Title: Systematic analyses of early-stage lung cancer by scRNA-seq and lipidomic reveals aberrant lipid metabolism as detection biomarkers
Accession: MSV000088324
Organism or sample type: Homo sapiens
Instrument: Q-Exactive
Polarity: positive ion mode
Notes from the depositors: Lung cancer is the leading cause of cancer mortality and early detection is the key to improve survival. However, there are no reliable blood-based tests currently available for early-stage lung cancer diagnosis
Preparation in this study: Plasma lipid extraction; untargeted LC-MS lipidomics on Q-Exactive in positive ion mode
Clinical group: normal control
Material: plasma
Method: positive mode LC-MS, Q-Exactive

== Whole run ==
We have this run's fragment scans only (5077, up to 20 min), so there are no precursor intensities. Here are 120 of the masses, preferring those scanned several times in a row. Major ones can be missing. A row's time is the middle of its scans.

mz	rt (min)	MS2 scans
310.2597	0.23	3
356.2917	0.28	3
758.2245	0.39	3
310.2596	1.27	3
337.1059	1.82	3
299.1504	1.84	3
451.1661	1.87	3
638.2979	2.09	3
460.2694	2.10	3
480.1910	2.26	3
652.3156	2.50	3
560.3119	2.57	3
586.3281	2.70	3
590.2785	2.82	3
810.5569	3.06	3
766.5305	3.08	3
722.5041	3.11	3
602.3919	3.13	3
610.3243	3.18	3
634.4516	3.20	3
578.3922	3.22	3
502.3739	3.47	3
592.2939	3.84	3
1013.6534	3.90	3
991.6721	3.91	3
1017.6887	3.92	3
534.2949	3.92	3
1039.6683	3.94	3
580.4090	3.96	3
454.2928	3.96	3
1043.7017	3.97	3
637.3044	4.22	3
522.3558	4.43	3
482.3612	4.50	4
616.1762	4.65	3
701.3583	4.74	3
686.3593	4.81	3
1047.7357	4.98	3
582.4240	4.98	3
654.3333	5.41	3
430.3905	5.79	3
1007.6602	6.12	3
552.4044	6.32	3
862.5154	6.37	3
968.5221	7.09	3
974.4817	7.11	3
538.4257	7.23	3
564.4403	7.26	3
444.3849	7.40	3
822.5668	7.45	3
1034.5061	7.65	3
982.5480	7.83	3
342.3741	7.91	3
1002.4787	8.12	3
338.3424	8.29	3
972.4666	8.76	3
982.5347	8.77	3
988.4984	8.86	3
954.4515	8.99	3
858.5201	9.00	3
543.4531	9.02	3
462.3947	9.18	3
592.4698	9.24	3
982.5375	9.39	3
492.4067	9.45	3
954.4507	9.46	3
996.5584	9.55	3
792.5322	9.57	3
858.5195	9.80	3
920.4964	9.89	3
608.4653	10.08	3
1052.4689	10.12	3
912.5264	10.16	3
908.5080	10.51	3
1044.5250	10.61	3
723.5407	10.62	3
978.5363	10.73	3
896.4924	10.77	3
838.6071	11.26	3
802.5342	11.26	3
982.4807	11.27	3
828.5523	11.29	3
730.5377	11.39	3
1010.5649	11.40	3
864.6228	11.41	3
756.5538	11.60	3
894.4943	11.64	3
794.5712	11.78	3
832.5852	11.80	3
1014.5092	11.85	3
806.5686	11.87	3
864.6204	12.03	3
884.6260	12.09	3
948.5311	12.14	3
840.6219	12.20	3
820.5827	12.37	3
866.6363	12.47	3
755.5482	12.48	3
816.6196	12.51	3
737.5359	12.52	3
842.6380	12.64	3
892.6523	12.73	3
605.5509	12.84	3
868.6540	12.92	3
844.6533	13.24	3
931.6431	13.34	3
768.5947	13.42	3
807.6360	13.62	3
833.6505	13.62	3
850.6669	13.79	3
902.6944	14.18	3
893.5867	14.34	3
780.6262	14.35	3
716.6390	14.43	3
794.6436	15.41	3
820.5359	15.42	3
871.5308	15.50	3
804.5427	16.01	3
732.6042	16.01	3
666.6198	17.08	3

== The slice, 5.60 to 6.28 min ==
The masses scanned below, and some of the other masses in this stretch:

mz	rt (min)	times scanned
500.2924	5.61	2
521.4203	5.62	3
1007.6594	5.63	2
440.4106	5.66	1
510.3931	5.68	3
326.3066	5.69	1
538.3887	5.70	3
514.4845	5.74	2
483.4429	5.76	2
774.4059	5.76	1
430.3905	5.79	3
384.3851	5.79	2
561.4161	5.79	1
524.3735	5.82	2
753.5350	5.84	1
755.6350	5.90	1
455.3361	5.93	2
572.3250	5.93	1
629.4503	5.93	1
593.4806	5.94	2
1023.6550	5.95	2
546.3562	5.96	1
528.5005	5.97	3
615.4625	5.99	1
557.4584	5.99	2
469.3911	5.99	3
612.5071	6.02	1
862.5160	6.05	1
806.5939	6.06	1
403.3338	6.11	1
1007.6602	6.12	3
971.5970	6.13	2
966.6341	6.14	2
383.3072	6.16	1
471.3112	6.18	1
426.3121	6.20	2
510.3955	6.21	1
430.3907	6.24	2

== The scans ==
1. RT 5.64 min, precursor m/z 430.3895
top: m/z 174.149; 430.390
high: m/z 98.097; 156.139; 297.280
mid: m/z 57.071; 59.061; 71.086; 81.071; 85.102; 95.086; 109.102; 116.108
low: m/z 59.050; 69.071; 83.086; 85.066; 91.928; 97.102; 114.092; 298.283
Ion C25H52NO4+, likely [M+H]+ of C25H51NO4; structure open. Estimated probability 0.97. Class: Fatty Acyls.
Assigned peaks:
  430.390 C25H52NO4+ precursor
  297.280 C19H37O2+ (C6H15NO2 lost)
  174.149 C9H20NO2+
  156.139 C9H18NO+
  116.108 C6H14NO+
  114.092 C6H12NO+
  109.102 C8H13+
  98.097 C6H12N+
  97.102 C7H13+
  95.086 C7H11+
  85.102 C6H13+
  85.066 C5H9O+
  83.086 C6H11+
  81.071 C6H9+
  71.086 C5H11+
  69.071 C5H9+
  59.050 C3H7O+
  57.071 C4H9+
Ranked candidates for C25H51NO4 [M+H]+:
  0.19 CCCCCCCCCCCCCCCC(=O)OC(C)CN(CC(C)O)CC(C)O (in silico)
  0.81 other

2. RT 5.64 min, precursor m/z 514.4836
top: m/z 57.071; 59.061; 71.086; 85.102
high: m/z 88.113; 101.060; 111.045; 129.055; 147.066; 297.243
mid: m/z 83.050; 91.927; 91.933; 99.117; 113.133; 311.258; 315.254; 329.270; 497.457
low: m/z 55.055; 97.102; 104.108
Composition C31H64NO4+; not identified further. Estimated probability 1.00. Class: Fatty Acyls.
Assigned peaks:
  497.457 C31H61O4+ (NH3 lost)
  329.270 C19H37O4+ (C12H27N lost)
  315.254 C18H35O4+ (C13H29N lost)
  147.066 C6H11O4+
  129.055 C6H9O3+
  113.133 C8H17+
  111.045 C6H7O2+
  101.060 C5H9O2+
  99.117 C7H15+
  85.102 C6H13+
  83.050 C5H7O+
  71.086 C5H11+
  57.071 C4H9+

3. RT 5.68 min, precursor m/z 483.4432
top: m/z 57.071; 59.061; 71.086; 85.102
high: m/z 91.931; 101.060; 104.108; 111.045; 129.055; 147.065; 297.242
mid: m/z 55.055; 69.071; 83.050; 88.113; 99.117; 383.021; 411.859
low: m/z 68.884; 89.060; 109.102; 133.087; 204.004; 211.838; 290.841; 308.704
Ion C30H59O4+, likely [M+H]+ of C30H58O4; structure open. Estimated probability 0.97. Class: Fatty Acyls.
Assigned peaks:
  297.242 C18H33O3+ (C12H26O lost)
  147.065 C6H11O4+
  129.055 C6H9O3+
  111.045 C6H7O2+
  109.102 C8H13+
  101.060 C5H9O2+
  99.117 C7H15+
  85.102 C6H13+
  83.050 C5H7O+
  71.086 C5H11+
  69.071 C5H9+
  57.071 C4H9+
  55.055 C4H7+
Ranked candidates for C30H58O4 [M+H]+:
  0.24 bis(10-methylundecyl) hexanedioate, CC(C)CCCCCCCCCOC(=O)CCCCC(=O)OCCCCCCCCCC(C)C
  0.09 didodecyl hexanedioate, CCCCCCCCCCCCOC(=O)CCCCC(=O)OCCCCCCCCCCCC
  0.05 bis(2-ethyldecyl) hexanedioate, CCCCCCCCC(CC)COC(=O)CCCCC(=O)OCC(CC)CCCCCCCC
  0.04 bis(2-butyloctyl) hexanedioate, CCCCCCC(CCCC)COC(=O)CCCCC(=O)OCC(CCCC)CCCCCC
  0.58 other

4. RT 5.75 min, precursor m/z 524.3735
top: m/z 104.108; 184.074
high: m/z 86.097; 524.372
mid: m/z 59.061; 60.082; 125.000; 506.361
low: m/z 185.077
Level 3: LPC 18:0 | C26H54NO7P | [M+H]+.
Assigned peaks:
  524.372 C26H55NO7P+ precursor
  506.361 C26H53NO6P+ (H2O lost)
  125.000 C2H6O4P+
  104.108 C5H14NO+
  86.097 C5H12N+
  60.082 C3H10N+

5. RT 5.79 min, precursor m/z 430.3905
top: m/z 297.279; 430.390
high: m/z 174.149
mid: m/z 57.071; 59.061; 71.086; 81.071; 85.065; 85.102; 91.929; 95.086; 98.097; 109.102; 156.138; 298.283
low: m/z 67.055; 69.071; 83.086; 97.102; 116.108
Ion C25H52NO4+, likely [M+H]+ of C25H51NO4; structure open. Estimated probability 0.96. Class: Fatty Acyls.
Assigned peaks:
  430.390 C25H52NO4+ precursor
  297.279 C19H37O2+ (C6H15NO2 lost)
  174.149 C9H20NO2+
  156.138 C9H18NO+
  116.108 C6H14NO+
  109.102 C8H13+
  98.097 C6H12N+
  95.086 C7H11+
  85.102 C6H13+
  85.065 C5H9O+
  83.086 C6H11+
  81.071 C6H9+
  71.086 C5H11+
  69.071 C5H9+
  57.071 C4H9+
Ranked candidates for C25H51NO4 [M+H]+:
  0.19 CCCCCCCCCCCCCCCC(=O)OC(C)CN(CC(C)O)CC(C)O (in silico)
  0.81 other

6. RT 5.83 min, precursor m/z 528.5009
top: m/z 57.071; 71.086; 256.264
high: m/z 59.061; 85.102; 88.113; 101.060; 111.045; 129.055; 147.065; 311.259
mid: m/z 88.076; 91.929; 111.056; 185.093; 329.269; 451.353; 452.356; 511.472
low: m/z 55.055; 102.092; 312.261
Composition C32H66NO4+; not identified further. Estimated probability 0.99. Class: Fatty Acyls.
Assigned peaks:
  511.472 C32H63O4+ (NH3 lost)
  329.269 C19H37O4+ (C13H29N lost)
  256.264 C16H34NO+
  147.065 C6H11O4+
  129.055 C6H9O3+
  111.045 C6H7O2+
  101.060 C5H9O2+
  85.102 C6H13+
  71.086 C5H11+
  57.071 C4H9+

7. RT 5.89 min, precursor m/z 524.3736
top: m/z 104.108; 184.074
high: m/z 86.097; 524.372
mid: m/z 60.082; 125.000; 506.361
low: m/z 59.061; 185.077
lysophosphatidylcholine; LPC 18:0; C26H54NO7P; [M+H]+.
Assigned peaks:
  524.372 C26H55NO7P+ precursor
  506.361 C26H53NO6P+ (H2O lost)
  125.000 C2H6O4P+
  104.108 C5H14NO+
  86.097 C5H12N+
  60.082 C3H10N+

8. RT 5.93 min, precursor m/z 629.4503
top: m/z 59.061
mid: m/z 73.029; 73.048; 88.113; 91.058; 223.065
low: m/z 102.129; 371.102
Small ions: 88.113 C5H14N+, 73.029 C3H5O2+, 59.061 C2H7N2+. No formula scored well. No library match.

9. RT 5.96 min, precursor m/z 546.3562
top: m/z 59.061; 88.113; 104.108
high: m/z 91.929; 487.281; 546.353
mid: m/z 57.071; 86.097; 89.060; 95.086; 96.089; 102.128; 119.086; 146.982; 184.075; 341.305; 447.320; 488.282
Probably LPC 18:0, C26H54NO7P, as [M+Na]+. Estimated probability 0.86.
Assigned peaks:
  546.353 C26H54NNaO7P+ precursor
  487.281 C23H45NaO7P+ (C3H9N lost)
  341.305 C21H41O3+
  146.982 C2H5NaO4P+
  119.086 C9H11+
  104.108 C5H14NO+
  102.128 C6H16N+
  95.086 C7H11+
  88.113 C5H14N+
  86.097 C5H12N+
  57.071 C4H9+

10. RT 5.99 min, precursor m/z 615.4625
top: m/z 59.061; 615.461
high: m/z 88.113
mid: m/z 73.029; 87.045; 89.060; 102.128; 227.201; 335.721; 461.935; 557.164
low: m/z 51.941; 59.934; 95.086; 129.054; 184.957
Tentative composition C36H64NaO6+. Another ion of the same compound would help confirm this.

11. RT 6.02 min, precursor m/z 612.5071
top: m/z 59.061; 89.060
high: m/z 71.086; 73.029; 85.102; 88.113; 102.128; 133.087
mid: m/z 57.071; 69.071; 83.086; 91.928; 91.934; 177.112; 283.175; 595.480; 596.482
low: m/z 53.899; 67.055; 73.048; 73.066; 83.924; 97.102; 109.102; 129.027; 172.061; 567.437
Composition C32H70NO9+; not identified further. Estimated probability 0.99. Class: Organooxygen compounds.
Assigned peaks:
  595.480 C32H67O9+ (NH3 lost)
  283.175 C12H27O7+
  172.061 C7H10NO4+
  97.102 C7H13+
  85.102 C6H13+
  83.086 C6H11+
  73.066 C4H9O+
  73.029 C3H5O2+
  71.086 C5H11+
  69.071 C5H9+
  57.071 C4H9+

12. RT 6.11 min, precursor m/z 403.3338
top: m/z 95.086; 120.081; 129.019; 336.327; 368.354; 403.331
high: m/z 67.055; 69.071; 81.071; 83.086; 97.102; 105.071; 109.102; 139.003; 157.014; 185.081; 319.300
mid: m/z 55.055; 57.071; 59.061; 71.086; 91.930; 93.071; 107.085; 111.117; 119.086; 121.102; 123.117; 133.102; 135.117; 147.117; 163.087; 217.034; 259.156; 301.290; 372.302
Small ions: 147.117 C11H15+, 135.117 C10H15+, 133.102 C10H13+, 123.117 C9H15+, 121.102 C9H13+, 120.081 C8H10N+, 119.086 C9H11+, 111.117 C8H15+, 109.102 C8H13+, 107.085 C8H11+, 105.071 C8H9+, 97.102 C7H13+, 95.086 C7H11+, 93.071 C7H9+, 83.086 C6H11+, 81.071 C6H9+, 71.086 C5H11+, 69.071 C5H9+, 67.055 C5H7+, 59.061 C2H7N2+, 57.071 C4H9+, 55.055 C4H7+. Commonly read as 120.081 (phenylalanine immonium), though other structures fit. No formula scored well. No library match.

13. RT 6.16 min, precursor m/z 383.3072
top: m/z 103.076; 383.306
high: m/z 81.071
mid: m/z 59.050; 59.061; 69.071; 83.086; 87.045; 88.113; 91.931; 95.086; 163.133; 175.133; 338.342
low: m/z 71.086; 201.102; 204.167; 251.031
Small ions: 163.133 C8H19O3+, 95.086 C7H11+, 88.113 C5H14N+, 87.045 C4H7O2+, 83.086 C6H11+, 81.071 C6H9+, 71.086 C5H11+, 69.071 C5H9+, 59.061 C2H7N2+, 59.050 C3H7O+. No formula scored well. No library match.

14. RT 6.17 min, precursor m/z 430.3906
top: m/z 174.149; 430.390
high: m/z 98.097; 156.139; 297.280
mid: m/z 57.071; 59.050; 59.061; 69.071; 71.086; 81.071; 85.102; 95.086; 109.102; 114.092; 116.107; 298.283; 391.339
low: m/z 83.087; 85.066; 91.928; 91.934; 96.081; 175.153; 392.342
Ion C25H52NO4+, likely [M+H]+ of C25H51NO4; structure open. Estimated probability 0.97. Class: Fatty Acyls.
Assigned peaks:
  430.390 C25H52NO4+ precursor
  297.280 C19H37O2+ (C6H15NO2 lost)
  174.149 C9H20NO2+
  156.139 C9H18NO+
  116.107 C6H14NO+
  114.092 C6H12NO+
  109.102 C8H13+
  98.097 C6H12N+
  96.081 C6H10N+
  95.086 C7H11+
  85.102 C6H13+
  85.066 C5H9O+
  83.087 C6H11+
  81.071 C6H9+
  71.086 C5H11+
  69.071 C5H9+
  59.050 C3H7O+
  57.071 C4H9+
Ranked candidates for C25H51NO4 [M+H]+:
  0.19 CCCCCCCCCCCCCCCC(=O)OC(C)CN(CC(C)O)CC(C)O (in silico)
  0.81 other

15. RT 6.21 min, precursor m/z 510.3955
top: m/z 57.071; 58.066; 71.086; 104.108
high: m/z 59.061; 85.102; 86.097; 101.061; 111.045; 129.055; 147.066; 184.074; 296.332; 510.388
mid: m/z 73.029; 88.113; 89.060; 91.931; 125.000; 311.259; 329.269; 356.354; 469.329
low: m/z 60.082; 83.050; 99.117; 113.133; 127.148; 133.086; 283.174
Tentative composition C26H57NO6P+. This scan alone may not settle the call. Estimated probability 0.52.
Assigned peaks:
  356.354 C22H46NO2+ (C4H11O4P lost)
  296.332 C20H42N+
  129.055 C6H9O3+
  125.000 C2H6O4P+
  113.133 C8H17+
  111.045 C6H7O2+
  104.108 C5H14NO+
  101.061 C5H9O2+
  99.117 C7H15+
  88.113 C5H14N+
  86.097 C5H12N+
  85.102 C6H13+
  83.050 C5H7O+
  73.029 C3H5O2+
  71.086 C5H11+
  60.082 C3H10N+
  58.066 C3H8N+
  57.071 C4H9+

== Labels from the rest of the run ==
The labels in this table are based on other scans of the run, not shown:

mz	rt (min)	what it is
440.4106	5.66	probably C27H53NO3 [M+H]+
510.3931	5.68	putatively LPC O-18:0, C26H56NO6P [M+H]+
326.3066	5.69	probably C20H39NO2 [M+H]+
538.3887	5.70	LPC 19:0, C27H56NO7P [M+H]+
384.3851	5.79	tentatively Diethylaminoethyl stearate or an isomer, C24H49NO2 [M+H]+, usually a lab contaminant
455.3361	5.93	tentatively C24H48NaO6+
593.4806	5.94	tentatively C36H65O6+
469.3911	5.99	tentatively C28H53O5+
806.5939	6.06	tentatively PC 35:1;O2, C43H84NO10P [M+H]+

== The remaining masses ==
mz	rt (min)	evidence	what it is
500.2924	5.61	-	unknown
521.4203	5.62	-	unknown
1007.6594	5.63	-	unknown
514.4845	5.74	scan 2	C31H64NO4+
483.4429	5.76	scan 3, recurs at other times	probably C30H58O4 [M+H]+ (perhaps background, or a peak's tail)
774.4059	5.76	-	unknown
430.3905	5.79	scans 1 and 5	probably C25H51NO4 [M+H]+
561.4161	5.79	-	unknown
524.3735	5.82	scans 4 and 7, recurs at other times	LPC 18:0, C26H54NO7P [M+H]+ (perhaps background, or a peak's tail)
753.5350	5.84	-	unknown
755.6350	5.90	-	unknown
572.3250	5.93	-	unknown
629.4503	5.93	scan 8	unknown
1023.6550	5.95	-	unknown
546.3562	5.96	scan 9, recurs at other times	likely LPC 18:0, C26H54NO7P [M+Na]+ (perhaps background, or a peak's tail)
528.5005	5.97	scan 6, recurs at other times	C32H66NO4+ (perhaps background, or a peak's tail)
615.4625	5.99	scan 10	tentatively C36H64NaO6+
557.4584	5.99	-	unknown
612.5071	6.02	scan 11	C32H70NO9+
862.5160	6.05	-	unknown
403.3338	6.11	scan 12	unknown
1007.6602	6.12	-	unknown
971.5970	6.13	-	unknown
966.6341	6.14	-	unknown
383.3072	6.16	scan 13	unknown
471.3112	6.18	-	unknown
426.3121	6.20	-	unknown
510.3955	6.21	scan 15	tentatively C26H57NO6P+
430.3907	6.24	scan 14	probably C25H51NO4 [M+H]+